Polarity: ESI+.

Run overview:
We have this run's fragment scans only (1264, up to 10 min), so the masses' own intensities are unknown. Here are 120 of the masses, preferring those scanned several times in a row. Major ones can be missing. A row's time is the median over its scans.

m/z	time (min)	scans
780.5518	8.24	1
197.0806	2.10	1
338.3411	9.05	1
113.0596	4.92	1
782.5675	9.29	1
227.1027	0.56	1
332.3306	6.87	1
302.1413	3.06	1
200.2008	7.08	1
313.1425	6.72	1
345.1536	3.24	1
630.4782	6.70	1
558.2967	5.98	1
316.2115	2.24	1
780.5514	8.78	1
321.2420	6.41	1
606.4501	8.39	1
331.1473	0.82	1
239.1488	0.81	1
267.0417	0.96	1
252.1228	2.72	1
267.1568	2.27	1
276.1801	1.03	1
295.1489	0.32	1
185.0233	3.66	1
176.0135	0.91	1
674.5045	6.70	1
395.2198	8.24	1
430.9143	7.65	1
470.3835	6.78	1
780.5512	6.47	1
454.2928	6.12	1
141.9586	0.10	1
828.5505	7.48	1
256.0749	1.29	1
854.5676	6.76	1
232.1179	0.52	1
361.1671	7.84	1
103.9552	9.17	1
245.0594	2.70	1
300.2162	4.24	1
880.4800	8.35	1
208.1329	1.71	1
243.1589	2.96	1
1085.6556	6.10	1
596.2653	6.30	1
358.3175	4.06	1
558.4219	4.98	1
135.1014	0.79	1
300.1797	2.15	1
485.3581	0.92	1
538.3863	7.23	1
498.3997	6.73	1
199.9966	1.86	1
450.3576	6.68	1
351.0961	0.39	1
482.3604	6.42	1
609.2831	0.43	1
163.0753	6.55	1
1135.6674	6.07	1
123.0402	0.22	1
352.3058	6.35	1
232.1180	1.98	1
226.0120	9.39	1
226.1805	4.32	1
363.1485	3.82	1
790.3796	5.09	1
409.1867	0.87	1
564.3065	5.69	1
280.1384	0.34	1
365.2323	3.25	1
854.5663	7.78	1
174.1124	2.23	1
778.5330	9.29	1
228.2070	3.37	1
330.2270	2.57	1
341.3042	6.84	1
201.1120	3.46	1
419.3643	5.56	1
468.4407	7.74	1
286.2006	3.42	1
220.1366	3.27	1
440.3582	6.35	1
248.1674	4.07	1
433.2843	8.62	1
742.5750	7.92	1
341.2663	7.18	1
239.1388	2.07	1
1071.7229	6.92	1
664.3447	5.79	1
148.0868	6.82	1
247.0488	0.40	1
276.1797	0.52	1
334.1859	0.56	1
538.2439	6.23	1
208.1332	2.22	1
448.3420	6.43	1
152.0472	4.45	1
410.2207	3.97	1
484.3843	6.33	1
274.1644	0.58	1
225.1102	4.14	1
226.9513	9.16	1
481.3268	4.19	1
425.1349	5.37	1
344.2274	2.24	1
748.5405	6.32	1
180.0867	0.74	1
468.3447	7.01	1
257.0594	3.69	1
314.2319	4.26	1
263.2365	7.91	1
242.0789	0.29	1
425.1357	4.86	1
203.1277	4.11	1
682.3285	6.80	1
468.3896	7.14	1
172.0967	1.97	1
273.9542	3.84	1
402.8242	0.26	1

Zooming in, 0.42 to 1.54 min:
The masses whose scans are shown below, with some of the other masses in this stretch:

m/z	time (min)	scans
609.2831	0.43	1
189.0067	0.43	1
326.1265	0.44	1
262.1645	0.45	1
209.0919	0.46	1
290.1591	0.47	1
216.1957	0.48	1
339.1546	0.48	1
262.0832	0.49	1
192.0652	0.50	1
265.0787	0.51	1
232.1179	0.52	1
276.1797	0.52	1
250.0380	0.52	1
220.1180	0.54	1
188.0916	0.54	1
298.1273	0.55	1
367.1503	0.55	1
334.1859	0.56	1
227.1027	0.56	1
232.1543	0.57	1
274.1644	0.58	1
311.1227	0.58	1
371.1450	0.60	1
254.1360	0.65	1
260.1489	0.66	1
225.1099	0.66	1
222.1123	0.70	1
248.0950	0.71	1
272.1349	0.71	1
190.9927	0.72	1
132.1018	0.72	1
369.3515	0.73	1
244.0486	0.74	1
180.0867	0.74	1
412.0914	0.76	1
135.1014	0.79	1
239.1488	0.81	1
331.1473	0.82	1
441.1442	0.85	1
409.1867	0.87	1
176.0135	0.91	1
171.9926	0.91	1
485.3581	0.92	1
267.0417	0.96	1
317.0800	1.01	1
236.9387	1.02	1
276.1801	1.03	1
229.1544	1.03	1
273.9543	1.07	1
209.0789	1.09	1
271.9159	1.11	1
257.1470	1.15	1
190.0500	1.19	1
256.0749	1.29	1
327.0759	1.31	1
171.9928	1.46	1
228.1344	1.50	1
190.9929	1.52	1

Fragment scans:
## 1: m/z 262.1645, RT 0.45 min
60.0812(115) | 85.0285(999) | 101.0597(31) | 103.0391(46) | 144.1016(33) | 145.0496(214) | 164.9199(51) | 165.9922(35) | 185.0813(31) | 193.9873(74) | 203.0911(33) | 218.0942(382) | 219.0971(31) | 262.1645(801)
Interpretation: CAR 5:0;O, C12H23NO5, [M+H]+; acylcarnitine by its class-specific fragments.
Peaks: m/z 262.1645 C12H24NO5+ precursor | m/z 145.0496 C6H9O4+ (C6H15NO lost) | m/z 103.0391 C4H7O3+ (C8H17NO2 lost) | m/z 85.0285 C4H5O2+ (C8H19NO3 lost) | m/z 60.0812 C3H10N+

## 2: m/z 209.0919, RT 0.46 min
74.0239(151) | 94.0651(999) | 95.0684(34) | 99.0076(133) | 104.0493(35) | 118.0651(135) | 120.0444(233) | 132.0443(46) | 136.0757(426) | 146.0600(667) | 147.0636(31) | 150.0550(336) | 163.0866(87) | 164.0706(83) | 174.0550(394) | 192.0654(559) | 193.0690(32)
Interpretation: Level 2: Kynurenine | C10H12N2O3 | [M+H]+ | Nc1ccccc1C(=O)CC(N)C(=O)O A positional isomer or stereoisomer could give the same spectrum. Belongs to Organic oxygen compounds > Organooxygen compounds.
Peaks: m/z 192.0654 C10H10NO3+ (NH3 lost) | m/z 174.0550 C10H8NO2+ (H2O + NH3 lost) | m/z 164.0706 C9H10NO2+ (CH3NO lost) | m/z 163.0866 C9H11N2O+ (CH2O2 lost) | m/z 150.0550 C8H8NO2+ (C2H5NO lost) | m/z 146.0600 C9H8NO+ (CH5NO2 lost) | m/z 136.0757 C8H10NO+ (C2H3NO2 lost) | m/z 132.0443 C8H6NO+ (C2H7NO2 lost) | m/z 120.0444 C7H6NO+ (C3H7NO2 lost) | m/z 118.0651 C8H8N+ (C2H5NO3 lost) | m/z 104.0493 C7H6N+ (C3H7NO3 lost) | m/z 99.0076 C4H3O3+ (C6H10N2 lost) | m/z 94.0651 C6H8N+ (C4H5NO3 lost) | m/z 74.0239 C2H4NO2+ (C8H9NO lost)

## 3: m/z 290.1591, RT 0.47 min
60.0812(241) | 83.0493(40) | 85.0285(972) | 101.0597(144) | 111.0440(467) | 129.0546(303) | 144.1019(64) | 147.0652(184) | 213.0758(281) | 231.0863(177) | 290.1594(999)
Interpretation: [M+H]+ of CAR 6:1;O2, C13H23NO6; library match, given at the level the spectrum supports. Only the carbons, unsaturation and extra oxygens of the chain are known.
Peaks: m/z 290.1594 C13H24NO6+ precursor | m/z 231.0863 C10H15O6+ (C3H9N lost) | m/z 213.0758 C10H13O5+ | m/z 144.1019 C7H14NO2+ (C6H10O4 lost) | m/z 129.0546 C6H9O3+ (C7H15NO3 lost) | m/z 111.0440 C6H7O2+ (C7H17NO4 lost) | m/z 101.0597 C5H9O2+ (C8H15NO4 lost) | m/z 85.0285 C4H5O2+ | m/z 83.0493 C5H7O+ | m/z 60.0812 C3H10N+

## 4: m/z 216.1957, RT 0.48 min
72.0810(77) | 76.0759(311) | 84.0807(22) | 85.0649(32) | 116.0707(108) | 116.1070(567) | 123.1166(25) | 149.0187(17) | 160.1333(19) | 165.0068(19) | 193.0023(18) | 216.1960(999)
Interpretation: C12H26NO2+; most likely C12H25NO2 as [M+H]+. No structure assigned. (p = 0.96).
Peaks: m/z 216.1960 C12H26NO2+ precursor | m/z 123.1166 C9H15+ | m/z 116.1070 C6H14NO+ (C6H12O lost) | m/z 116.0707 C5H10NO2+ (C7H16 lost) | m/z 85.0649 C5H9O+ (C7H17NO lost) | m/z 76.0759 C3H10NO+ (C9H16O lost) | m/z 72.0810 C4H10N+ (C8H16O2 lost)

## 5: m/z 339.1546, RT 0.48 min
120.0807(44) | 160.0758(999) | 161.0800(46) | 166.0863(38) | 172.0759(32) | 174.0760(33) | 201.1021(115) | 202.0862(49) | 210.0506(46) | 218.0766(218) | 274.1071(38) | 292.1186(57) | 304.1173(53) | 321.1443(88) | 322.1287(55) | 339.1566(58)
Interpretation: C16H23N2O6+; most likely C16H22N2O6 as [M+H]+. No structure assigned. (p = 0.96).
Peaks: m/z 339.1566 C16H23N2O6+ precursor | m/z 322.1287 C16H20NO6+ (NH3 lost) | m/z 321.1443 C16H21N2O5+ (H2O lost) | m/z 304.1173 C16H18NO5+ (H2O + NH3 lost) | m/z 292.1186 C15H18NO5+ (CH5NO lost) | m/z 202.0862 C12H12NO2+ (C4H11NO4 lost) | m/z 201.1021 C12H13N2O+ (C4H10O5 lost) | m/z 160.0758 C10H10NO+ (C6H13NO5 lost) | m/z 120.0807 C8H10N+
Candidates for C16H22N2O6 [M+H]+, with the chance of each: Oc1ccc2[nH]cc(CCNCC3(O)OCC(O)C(O)C3O)c2c1: 11% | OCC1OC(O)C(NCCc2c[nH]c3ccc(O)cc23)C(O)C1O (in silico): 4% | OCC1OC(NCCc2c[nH]c3ccc(O)cc23)C(O)C(O)C1O (in silico): 4% | not listed: 81%

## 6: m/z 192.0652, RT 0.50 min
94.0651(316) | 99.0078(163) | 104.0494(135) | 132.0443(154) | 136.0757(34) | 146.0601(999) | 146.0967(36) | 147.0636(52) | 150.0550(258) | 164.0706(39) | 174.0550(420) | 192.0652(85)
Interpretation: Elutes with scan 2, and together they fit one molecule, C10H12N2O3, as [M+H]+ there and [M+H-NH3]+ here. The ion is then C10H10NO3+.
Peaks: m/z 192.0652 C10H10NO3+ precursor | m/z 174.0550 C10H8NO2+ (H2O lost) | m/z 150.0550 C8H8NO2+ (C2H2O lost) | m/z 146.0601 C9H8NO+ (CH2O2 lost) | m/z 132.0443 C8H6NO+ (C2H4O2 lost) | m/z 104.0494 C7H6N+ (C3H4O3 lost) | m/z 99.0078 C4H3O3+ (C6H7N lost) | m/z 94.0651 C6H8N+ (C4H2O3 lost)

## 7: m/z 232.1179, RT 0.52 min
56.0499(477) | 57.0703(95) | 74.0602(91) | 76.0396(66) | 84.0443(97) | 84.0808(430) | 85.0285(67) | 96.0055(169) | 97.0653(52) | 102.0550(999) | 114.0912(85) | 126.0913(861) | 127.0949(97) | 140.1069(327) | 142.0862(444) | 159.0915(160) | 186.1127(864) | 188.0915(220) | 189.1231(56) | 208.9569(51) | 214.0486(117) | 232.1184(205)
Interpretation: C10H18NO5+; most likely C10H17NO5 as [M+H]+. No structure assigned. (p = 0.93). Likely class: Carboxylic acids and derivatives.
Peaks: m/z 232.1184 C10H18NO5+ precursor | m/z 188.0915 C8H14NO4+ (C2H4O lost) | m/z 186.1127 C9H16NO3+ (CH2O2 lost) | m/z 142.0862 C7H12NO2+ (C3H6O3 lost) | m/z 140.1069 C8H14NO+ (C2H4O4 lost) | m/z 126.0913 C7H12NO+ (C3H6O4 lost) | m/z 114.0912 C6H12NO+ (C4H6O4 lost) | m/z 102.0550 C4H8NO2+ (C6H10O3 lost) | m/z 97.0653 C6H9O+ (C4H9NO4 lost) | m/z 85.0285 C4H5O2+ (C6H13NO3 lost) | m/z 84.0808 C5H10N+ (C5H8O5 lost) | m/z 84.0443 C4H6NO+ (C6H12O4 lost) | m/z 76.0396 C2H6NO2+ (C8H12O3 lost) | m/z 74.0602 C3H8NO+ (C7H10O4 lost) | m/z 57.0703 C4H9+ (C6H9NO5 lost) | m/z 56.0499 C3H6N+ (C7H12O5 lost)

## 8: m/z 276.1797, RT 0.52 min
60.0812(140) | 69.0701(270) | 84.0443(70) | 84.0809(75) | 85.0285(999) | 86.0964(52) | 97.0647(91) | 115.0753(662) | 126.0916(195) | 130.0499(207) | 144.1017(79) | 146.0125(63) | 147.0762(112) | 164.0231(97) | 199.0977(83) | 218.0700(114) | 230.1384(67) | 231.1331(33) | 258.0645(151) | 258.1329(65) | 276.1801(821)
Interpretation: Lipid: CAR 6:0;O (C13H25NO5, [M+H]+). The places of the oxygens and of any double bond are not determined.
Peaks: m/z 276.1801 C13H26NO5+ precursor | m/z 230.1384 C11H20NO4+ (C2H6O lost) | m/z 144.1017 C7H14NO2+ (C6H12O3 lost) | m/z 130.0499 C5H8NO3+ (C8H18O2 lost) | m/z 126.0916 C7H12NO+ (C6H14O4 lost) | m/z 115.0753 C6H11O2+ (C7H15NO3 lost) | m/z 97.0647 C6H9O+ (C7H17NO4 lost) | m/z 86.0964 C5H12N+ (C8H14O5 lost) | m/z 85.0285 C4H5O2+ (C9H21NO3 lost) | m/z 84.0809 C5H10N+ (C8H16O5 lost) | m/z 84.0443 C4H6NO+ (C9H20O4 lost) | m/z 69.0701 C5H9+ | m/z 60.0812 C3H10N+

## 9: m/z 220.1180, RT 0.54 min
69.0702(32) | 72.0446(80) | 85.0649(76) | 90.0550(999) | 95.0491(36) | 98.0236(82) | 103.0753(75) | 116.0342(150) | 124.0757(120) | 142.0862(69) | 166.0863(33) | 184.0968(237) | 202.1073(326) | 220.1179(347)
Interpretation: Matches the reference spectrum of pantothenic acid. Formula C9H17NO5, ion [M+H]+, structure CC(C)(CO)C(O)C(=O)NCCC(=O)O. Compound class: Organooxygen compounds.
Peaks: m/z 220.1179 C9H18NO5+ precursor | m/z 202.1073 C9H16NO4+ (H2O lost) | m/z 184.0968 C9H14NO3+ (2 H2O lost) | m/z 166.0863 C9H12NO2+ (3 H2O lost) | m/z 142.0862 C7H12NO2+ (C2H6O3 lost) | m/z 124.0757 C7H10NO+ | m/z 116.0342 C4H6NO3+ (C5H12O2 lost) | m/z 103.0753 C5H11O2+ (C4H7NO3 lost) | m/z 98.0236 C4H4NO2+ | m/z 95.0491 C6H7O+ | m/z 90.0550 C3H8NO2+ (C6H10O3 lost) | m/z 85.0649 C5H9O+ (C4H9NO4 lost) | m/z 72.0446 C3H6NO+ (C6H12O4 lost) | m/z 69.0702 C5H9+ (C4H9NO5 lost)

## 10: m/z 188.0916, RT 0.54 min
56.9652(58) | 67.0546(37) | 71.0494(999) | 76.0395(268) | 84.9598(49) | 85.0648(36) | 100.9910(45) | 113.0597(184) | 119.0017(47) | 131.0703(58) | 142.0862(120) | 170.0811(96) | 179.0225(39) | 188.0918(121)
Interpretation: The ion is C8H14NO4+. (p = 1.00). Likely class: Carboxylic acids and derivatives.
Peaks: m/z 188.0918 C8H14NO4+ precursor | m/z 170.0811 C8H12NO3+ (H2O lost) | m/z 142.0862 C7H12NO2+ (CH2O2 lost) | m/z 131.0703 C6H11O3+ (C2H3NO lost) | m/z 113.0597 C6H9O2+ (C2H5NO2 lost) | m/z 76.0395 C2H6NO2+ (C6H8O2 lost) | m/z 71.0494 C4H7O+ (C4H7NO3 lost)

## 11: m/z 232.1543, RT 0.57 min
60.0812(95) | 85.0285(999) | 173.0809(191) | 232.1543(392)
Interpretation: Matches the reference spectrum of CAR 4:0: C11H22NO4, ion [M]+.
Peaks: m/z 232.1543 C11H22NO4+ precursor | m/z 173.0809 C8H13O4+ (C3H9N lost) | m/z 85.0285 C4H5O2+ (C7H17NO2 lost) | m/z 60.0812 C3H10N+ (C8H12O4 lost)

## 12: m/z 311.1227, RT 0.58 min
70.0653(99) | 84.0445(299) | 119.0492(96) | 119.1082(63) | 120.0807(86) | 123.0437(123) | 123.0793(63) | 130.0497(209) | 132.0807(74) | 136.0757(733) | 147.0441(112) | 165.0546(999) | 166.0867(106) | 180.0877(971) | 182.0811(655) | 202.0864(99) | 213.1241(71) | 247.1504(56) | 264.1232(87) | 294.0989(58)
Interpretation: Glutamyltyrosine, NC(CCC(=O)NC(Cc1ccc(O)cc1)C(=O)O)C(=O)O; C14H18N2O6, [M+H]+. No standard was run. (p = 0.91).
Peaks: m/z 213.1241 C10H17N2O3+ (C4H2O3 lost) | m/z 202.0864 C12H12NO2+ (C2H7NO4 lost) | m/z 182.0811 C9H12NO3+ (C5H7NO3 lost) | m/z 180.0877 C6H14NO5+ (C8H5NO lost) | m/z 166.0867 C9H12NO2+ (C5H7NO4 lost) | m/z 165.0546 C9H9O3+ (C5H10N2O3 lost) | m/z 147.0441 C9H7O2+ (C5H12N2O4 lost) | m/z 136.0757 C8H10NO+ tyrosine immonium | m/z 132.0807 C9H10N+ (C5H9NO6 lost) | m/z 130.0497 C5H8NO3+ (C9H11NO3 lost) | m/z 123.0437 C7H7O2+ (C7H12N2O4 lost) | m/z 120.0807 C8H10N+ phenylalanine immonium | m/z 119.0492 C8H7O+ (C6H12N2O5 lost) | m/z 84.0445 C4H6NO+ | m/z 70.0653 C4H8N+
Candidates for C14H18N2O6 [M+H]+, with the chance of each: Glutamyltyrosine, NC(CCC(=O)NC(Cc1ccc(O)cc1)C(=O)O)C(=O)O: 91% | not listed: 9%

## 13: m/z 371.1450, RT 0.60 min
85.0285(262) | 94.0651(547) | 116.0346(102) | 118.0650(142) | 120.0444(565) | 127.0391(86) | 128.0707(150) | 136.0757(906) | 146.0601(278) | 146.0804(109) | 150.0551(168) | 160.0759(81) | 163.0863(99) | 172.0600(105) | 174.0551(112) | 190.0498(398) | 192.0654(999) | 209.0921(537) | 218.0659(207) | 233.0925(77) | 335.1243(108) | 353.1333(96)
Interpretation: C16H23N2O8+; most likely C16H22N2O8 as [M+H]+. No structure assigned. (p = 0.99). Likely class: Organooxygen compounds.
Peaks: m/z 353.1333 C16H21N2O7+ (H2O lost) | m/z 335.1243 C16H19N2O6+ (2 H2O lost) | m/z 233.0925 C12H13N2O3+ (C4H10O5 lost) | m/z 218.0659 C8H12NO6+ (C8H11NO2 lost) | m/z 209.0921 C10H13N2O3+ (C6H10O5 lost) | m/z 192.0654 C10H10NO3+ (C6H13NO5 lost) | m/z 190.0498 C10H8NO3+ (C6H15NO5 lost) | m/z 174.0551 C10H8NO2+ (C6H15NO6 lost) | m/z 172.0600 C7H10NO4+ (C9H13NO4 lost) | m/z 163.0863 C9H11N2O+ | m/z 160.0759 C10H10NO+ | m/z 150.0551 C8H8NO2+ | m/z 146.0804 C6H12NO3+ | m/z 146.0601 C9H8NO+ | m/z 136.0757 C8H10NO+ | m/z 128.0707 C6H10NO2+ | m/z 127.0391 C6H7O3+ | m/z 120.0444 C7H6NO+ | m/z 118.0650 C8H8N+ | m/z 116.0346 C4H6NO3+ | m/z 94.0651 C6H8N+ | m/z 85.0285 C4H5O2+
Candidates for C16H22N2O8 [M+H]+, with the chance of each: NC(CC(=O)c1ccccc1NC1OC(CO)C(O)C(O)C1O)C(=O)O: 19% | Nc1ccccc1C(=O)CC(NC1OC(CO)C(O)C(O)C1O)C(=O)O (in silico): 9% | Nc1ccccc1C(=O)CC(NCC(=O)C(O)C(O)C(O)CO)C(=O)O (in silico): 3% | not listed: 69%

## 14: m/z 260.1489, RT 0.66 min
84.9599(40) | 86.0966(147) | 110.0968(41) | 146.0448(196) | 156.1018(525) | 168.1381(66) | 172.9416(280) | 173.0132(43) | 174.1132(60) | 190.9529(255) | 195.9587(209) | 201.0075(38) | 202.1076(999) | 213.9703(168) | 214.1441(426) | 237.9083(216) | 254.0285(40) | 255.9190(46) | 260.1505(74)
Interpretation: C12H22NO5+; most likely C12H21NO5 as [M+H]+. No structure assigned. (p = 0.94). Likely class: Carboxylic acids and derivatives.
Peaks: m/z 260.1505 C12H22NO5+ precursor | m/z 214.1441 C11H20NO3+ (CH2O2 lost) | m/z 202.1076 C9H16NO4+ (C3H6O lost) | m/z 174.1132 C8H16NO3+ (C4H6O2 lost) | m/z 168.1381 C10H18NO+ (C2H4O4 lost) | m/z 156.1018 C8H14NO2+ (C4H8O3 lost) | m/z 146.0448 C5H8NO4+ (C7H14O lost) | m/z 110.0968 C7H12N+ (C5H10O5 lost) | m/z 86.0966 C5H12N+ (C7H10O5 lost)

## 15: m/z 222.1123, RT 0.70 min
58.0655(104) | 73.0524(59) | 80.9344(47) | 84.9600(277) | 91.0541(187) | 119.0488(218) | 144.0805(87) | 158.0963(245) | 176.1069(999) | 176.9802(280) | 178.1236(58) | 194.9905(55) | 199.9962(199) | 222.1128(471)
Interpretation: C12H16NO3+; most likely C12H15NO3 as [M+H]+. No structure assigned. (p = 0.95).
Peaks: m/z 222.1128 C12H16NO3+ precursor | m/z 178.1236 C11H16NO+ (CO2 lost) | m/z 176.1069 C11H14NO+ (CH2O2 lost) | m/z 158.0963 C11H12N+ (CH2O2 + H2O lost) | m/z 144.0805 C10H10N+ (C2H6O3 lost) | m/z 119.0488 C8H7O+ (C4H9NO2 lost) | m/z 91.0541 C7H7+ (C5H9NO3 lost) | m/z 58.0655 C3H8N+ (C9H8O3 lost)

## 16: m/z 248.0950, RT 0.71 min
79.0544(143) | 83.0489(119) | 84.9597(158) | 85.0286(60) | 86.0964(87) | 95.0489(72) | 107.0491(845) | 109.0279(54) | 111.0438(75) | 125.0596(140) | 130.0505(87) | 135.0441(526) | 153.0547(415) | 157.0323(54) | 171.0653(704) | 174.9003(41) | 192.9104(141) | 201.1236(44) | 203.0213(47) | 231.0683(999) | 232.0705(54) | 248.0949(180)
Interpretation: The ion is C10H18NO4S+. (p = 0.99).
Peaks: m/z 248.0949 C10H18NO4S+ precursor | m/z 231.0683 C10H15O4S+ (NH3 lost) | m/z 171.0653 C8H11O4+ (C2H7NS lost) | m/z 157.0323 C7H9O2S+ (C3H9NO2 lost) | m/z 153.0547 C8H9O3+ | m/z 135.0441 C8H7O2+ | m/z 125.0596 C7H9O2+ (C3H9NO2S lost) | m/z 111.0438 C6H7O2+ (C4H11NO2S lost) | m/z 109.0279 C6H5O2+ | m/z 107.0491 C7H7O+ | m/z 95.0489 C6H7O+ (C4H11NO3S lost) | m/z 85.0286 C4H5O2+ (C6H13NO2S lost) | m/z 83.0489 C5H7O+ (C5H11NO3S lost) | m/z 79.0544 C6H7+ (C4H11NO4S lost)

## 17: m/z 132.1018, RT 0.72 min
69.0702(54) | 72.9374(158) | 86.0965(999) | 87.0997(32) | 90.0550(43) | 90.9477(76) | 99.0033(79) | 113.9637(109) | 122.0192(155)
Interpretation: C6H14NO2+; most likely C6H13NO2 as [M+H]+. No structure assigned. (p = 0.98). Likely class: Carboxylic acids and derivatives.
Peaks: m/z 90.0550 C3H8NO2+ (C3H6 lost) | m/z 86.0965 C5H12N+ (CH2O2 lost) | m/z 69.0702 C5H9+ (CH5NO2 lost)
Candidates for C6H13NO2 [M+H]+, with the chance of each: Leucine, CC(C)CC(N)C(=O)O: 29% | Isoleucine, CCC(C)C(N)C(=O)O: 12% | Norleucine, CCCCC(N)C(=O)O: 5% | not listed: 54%

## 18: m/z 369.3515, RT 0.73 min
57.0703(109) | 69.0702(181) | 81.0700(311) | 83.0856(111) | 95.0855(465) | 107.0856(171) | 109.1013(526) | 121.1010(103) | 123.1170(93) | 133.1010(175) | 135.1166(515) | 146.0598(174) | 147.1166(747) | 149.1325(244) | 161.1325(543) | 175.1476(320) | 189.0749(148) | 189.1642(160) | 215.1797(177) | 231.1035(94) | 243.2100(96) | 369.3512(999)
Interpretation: The ion is C27H45+. (p = 1.00). Likely class: Steroids and steroid derivatives.
Peaks: m/z 369.3512 C27H45+ precursor | m/z 243.2100 C18H27+ (C9H18 lost) | m/z 215.1797 C16H23+ (C11H22 lost) | m/z 189.1642 C14H21+ (C13H24 lost) | m/z 175.1476 C13H19+ (C14H26 lost) | m/z 161.1325 C12H17+ | m/z 149.1325 C11H17+ | m/z 147.1166 C11H15+ | m/z 135.1166 C10H15+ | m/z 133.1010 C10H13+ | m/z 123.1170 C9H15+ | m/z 121.1010 C9H13+ | m/z 109.1013 C8H13+ | m/z 107.0856 C8H11+ | m/z 95.0855 C7H11+ | m/z 83.0856 C6H11+ | m/z 81.0700 C6H9+ | m/z 69.0702 C5H9+ | m/z 57.0703 C4H9+

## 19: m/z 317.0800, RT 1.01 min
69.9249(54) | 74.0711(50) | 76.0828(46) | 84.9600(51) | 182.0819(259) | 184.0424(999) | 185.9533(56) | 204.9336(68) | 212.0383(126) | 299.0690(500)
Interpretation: Best ion formula, uncertain: C12H17N2O6S+. (p = 0.72).
Peaks: m/z 299.0690 C12H15N2O5S+ (H2O lost) | m/z 212.0383 C9H10NO3S+ (C3H7NO3 lost) | m/z 184.0424 C8H10NO2S+ (C4H7NO4 lost) | m/z 182.0819 C9H12NO3+ (C3H5NO3S lost)

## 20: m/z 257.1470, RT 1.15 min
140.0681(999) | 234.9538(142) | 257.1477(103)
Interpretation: The ion is C10H22N2NaO4+. (p = 0.96). Likely class: Carboxylic acids and derivatives.
Peaks: m/z 257.1477 C10H22N2NaO4+ precursor | m/z 140.0681 C5H11NNaO2+ (C5H11NO2 lost)

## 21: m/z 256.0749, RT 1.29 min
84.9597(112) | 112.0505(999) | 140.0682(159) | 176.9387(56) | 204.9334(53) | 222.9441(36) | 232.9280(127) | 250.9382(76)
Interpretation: C10H14N3O3S+; most likely C10H13N3O3S as [M+H]+. No structure assigned. Another ion of the same compound would help confirm this. (p = 0.70).
Peaks: m/z 112.0505 C4H6N3O+ (C6H8O2S lost)

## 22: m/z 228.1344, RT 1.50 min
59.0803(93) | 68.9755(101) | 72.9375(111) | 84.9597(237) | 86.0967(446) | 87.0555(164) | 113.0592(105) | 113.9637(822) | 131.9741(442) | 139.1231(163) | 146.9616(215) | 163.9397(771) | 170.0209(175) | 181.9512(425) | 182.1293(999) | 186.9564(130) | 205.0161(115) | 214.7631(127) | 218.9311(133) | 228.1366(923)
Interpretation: Best ion formula, uncertain: C10H18N3O3+. Another ion of the same compound would help confirm this.

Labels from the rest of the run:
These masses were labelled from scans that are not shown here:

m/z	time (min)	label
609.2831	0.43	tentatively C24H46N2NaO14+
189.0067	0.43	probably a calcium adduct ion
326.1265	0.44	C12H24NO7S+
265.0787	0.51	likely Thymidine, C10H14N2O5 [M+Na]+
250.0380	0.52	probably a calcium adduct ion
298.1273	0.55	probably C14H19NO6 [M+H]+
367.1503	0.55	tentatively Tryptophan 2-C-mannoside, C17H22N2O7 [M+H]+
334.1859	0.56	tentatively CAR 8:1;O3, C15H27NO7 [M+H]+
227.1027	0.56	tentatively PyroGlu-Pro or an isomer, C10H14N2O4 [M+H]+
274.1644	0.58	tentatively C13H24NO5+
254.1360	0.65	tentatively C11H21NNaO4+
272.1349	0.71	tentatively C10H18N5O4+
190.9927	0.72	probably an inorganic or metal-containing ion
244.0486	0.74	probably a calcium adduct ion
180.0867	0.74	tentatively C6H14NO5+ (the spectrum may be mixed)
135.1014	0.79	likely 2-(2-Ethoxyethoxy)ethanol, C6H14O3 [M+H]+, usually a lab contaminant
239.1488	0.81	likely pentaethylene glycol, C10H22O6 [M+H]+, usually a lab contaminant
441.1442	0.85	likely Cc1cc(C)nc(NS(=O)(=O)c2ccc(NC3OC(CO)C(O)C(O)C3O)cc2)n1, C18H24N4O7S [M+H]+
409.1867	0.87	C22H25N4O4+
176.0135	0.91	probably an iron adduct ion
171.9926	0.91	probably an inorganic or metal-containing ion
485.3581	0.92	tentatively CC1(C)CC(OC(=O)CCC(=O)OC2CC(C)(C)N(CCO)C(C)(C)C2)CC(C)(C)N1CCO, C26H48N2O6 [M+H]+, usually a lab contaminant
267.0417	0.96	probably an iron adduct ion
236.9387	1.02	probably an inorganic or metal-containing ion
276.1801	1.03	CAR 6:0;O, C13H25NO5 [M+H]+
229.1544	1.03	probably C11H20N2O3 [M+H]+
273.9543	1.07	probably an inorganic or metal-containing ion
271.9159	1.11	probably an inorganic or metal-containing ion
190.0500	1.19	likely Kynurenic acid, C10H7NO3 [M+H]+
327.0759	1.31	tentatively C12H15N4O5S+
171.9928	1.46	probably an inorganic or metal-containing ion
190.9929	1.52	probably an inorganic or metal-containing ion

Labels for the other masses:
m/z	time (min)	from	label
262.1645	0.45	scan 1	CAR 5:0;O, C12H23NO5 [M+H]+
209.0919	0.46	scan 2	putatively Kynurenine, C10H12N2O3 [M+H]+
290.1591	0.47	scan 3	putatively CAR 6:1;O2, C13H23NO6 [M+H]+
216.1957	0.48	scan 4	probably C12H25NO2 [M+H]+
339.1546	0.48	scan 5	probably C16H22N2O6 [M+H]+
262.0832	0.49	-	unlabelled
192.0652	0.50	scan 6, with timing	probably [M+H-NH3]+ of the molecule that gives 209.0919 (putatively Kynurenine)
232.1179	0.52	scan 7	probably C10H17NO5 [M+H]+
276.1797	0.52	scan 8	CAR 6:0;O, C13H25NO5 [M+H]+
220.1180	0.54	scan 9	putatively pantothenic acid, C9H17NO5 [M+H]+
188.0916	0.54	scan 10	C8H14NO4+
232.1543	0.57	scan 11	putatively CAR 4:0, C11H22NO4 [M]+
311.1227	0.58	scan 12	Glutamyltyrosine, C14H18N2O6 [M+H]+
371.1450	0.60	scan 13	probably C16H22N2O8 [M+H]+
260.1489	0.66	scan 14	probably C12H21NO5 [M+H]+
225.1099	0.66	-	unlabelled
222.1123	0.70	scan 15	probably C12H15NO3 [M+H]+
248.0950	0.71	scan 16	C10H18NO4S+
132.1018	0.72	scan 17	probably C6H13NO2 [M+H]+
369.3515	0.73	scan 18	C27H45+
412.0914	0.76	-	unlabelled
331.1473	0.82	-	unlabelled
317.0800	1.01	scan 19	tentatively C12H17N2O6S+
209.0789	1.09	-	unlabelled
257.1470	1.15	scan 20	C10H22N2NaO4+
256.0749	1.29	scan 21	probably C10H13N3O3S [M+H]+
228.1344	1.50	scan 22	tentatively C10H18N3O3+

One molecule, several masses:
- At 0.46 min, 2 masses probably come from one molecule, putatively Kynurenine (C10H12N2O3): 209.0919 [M+H]+ and 192.0652 [M+H-NH3]+.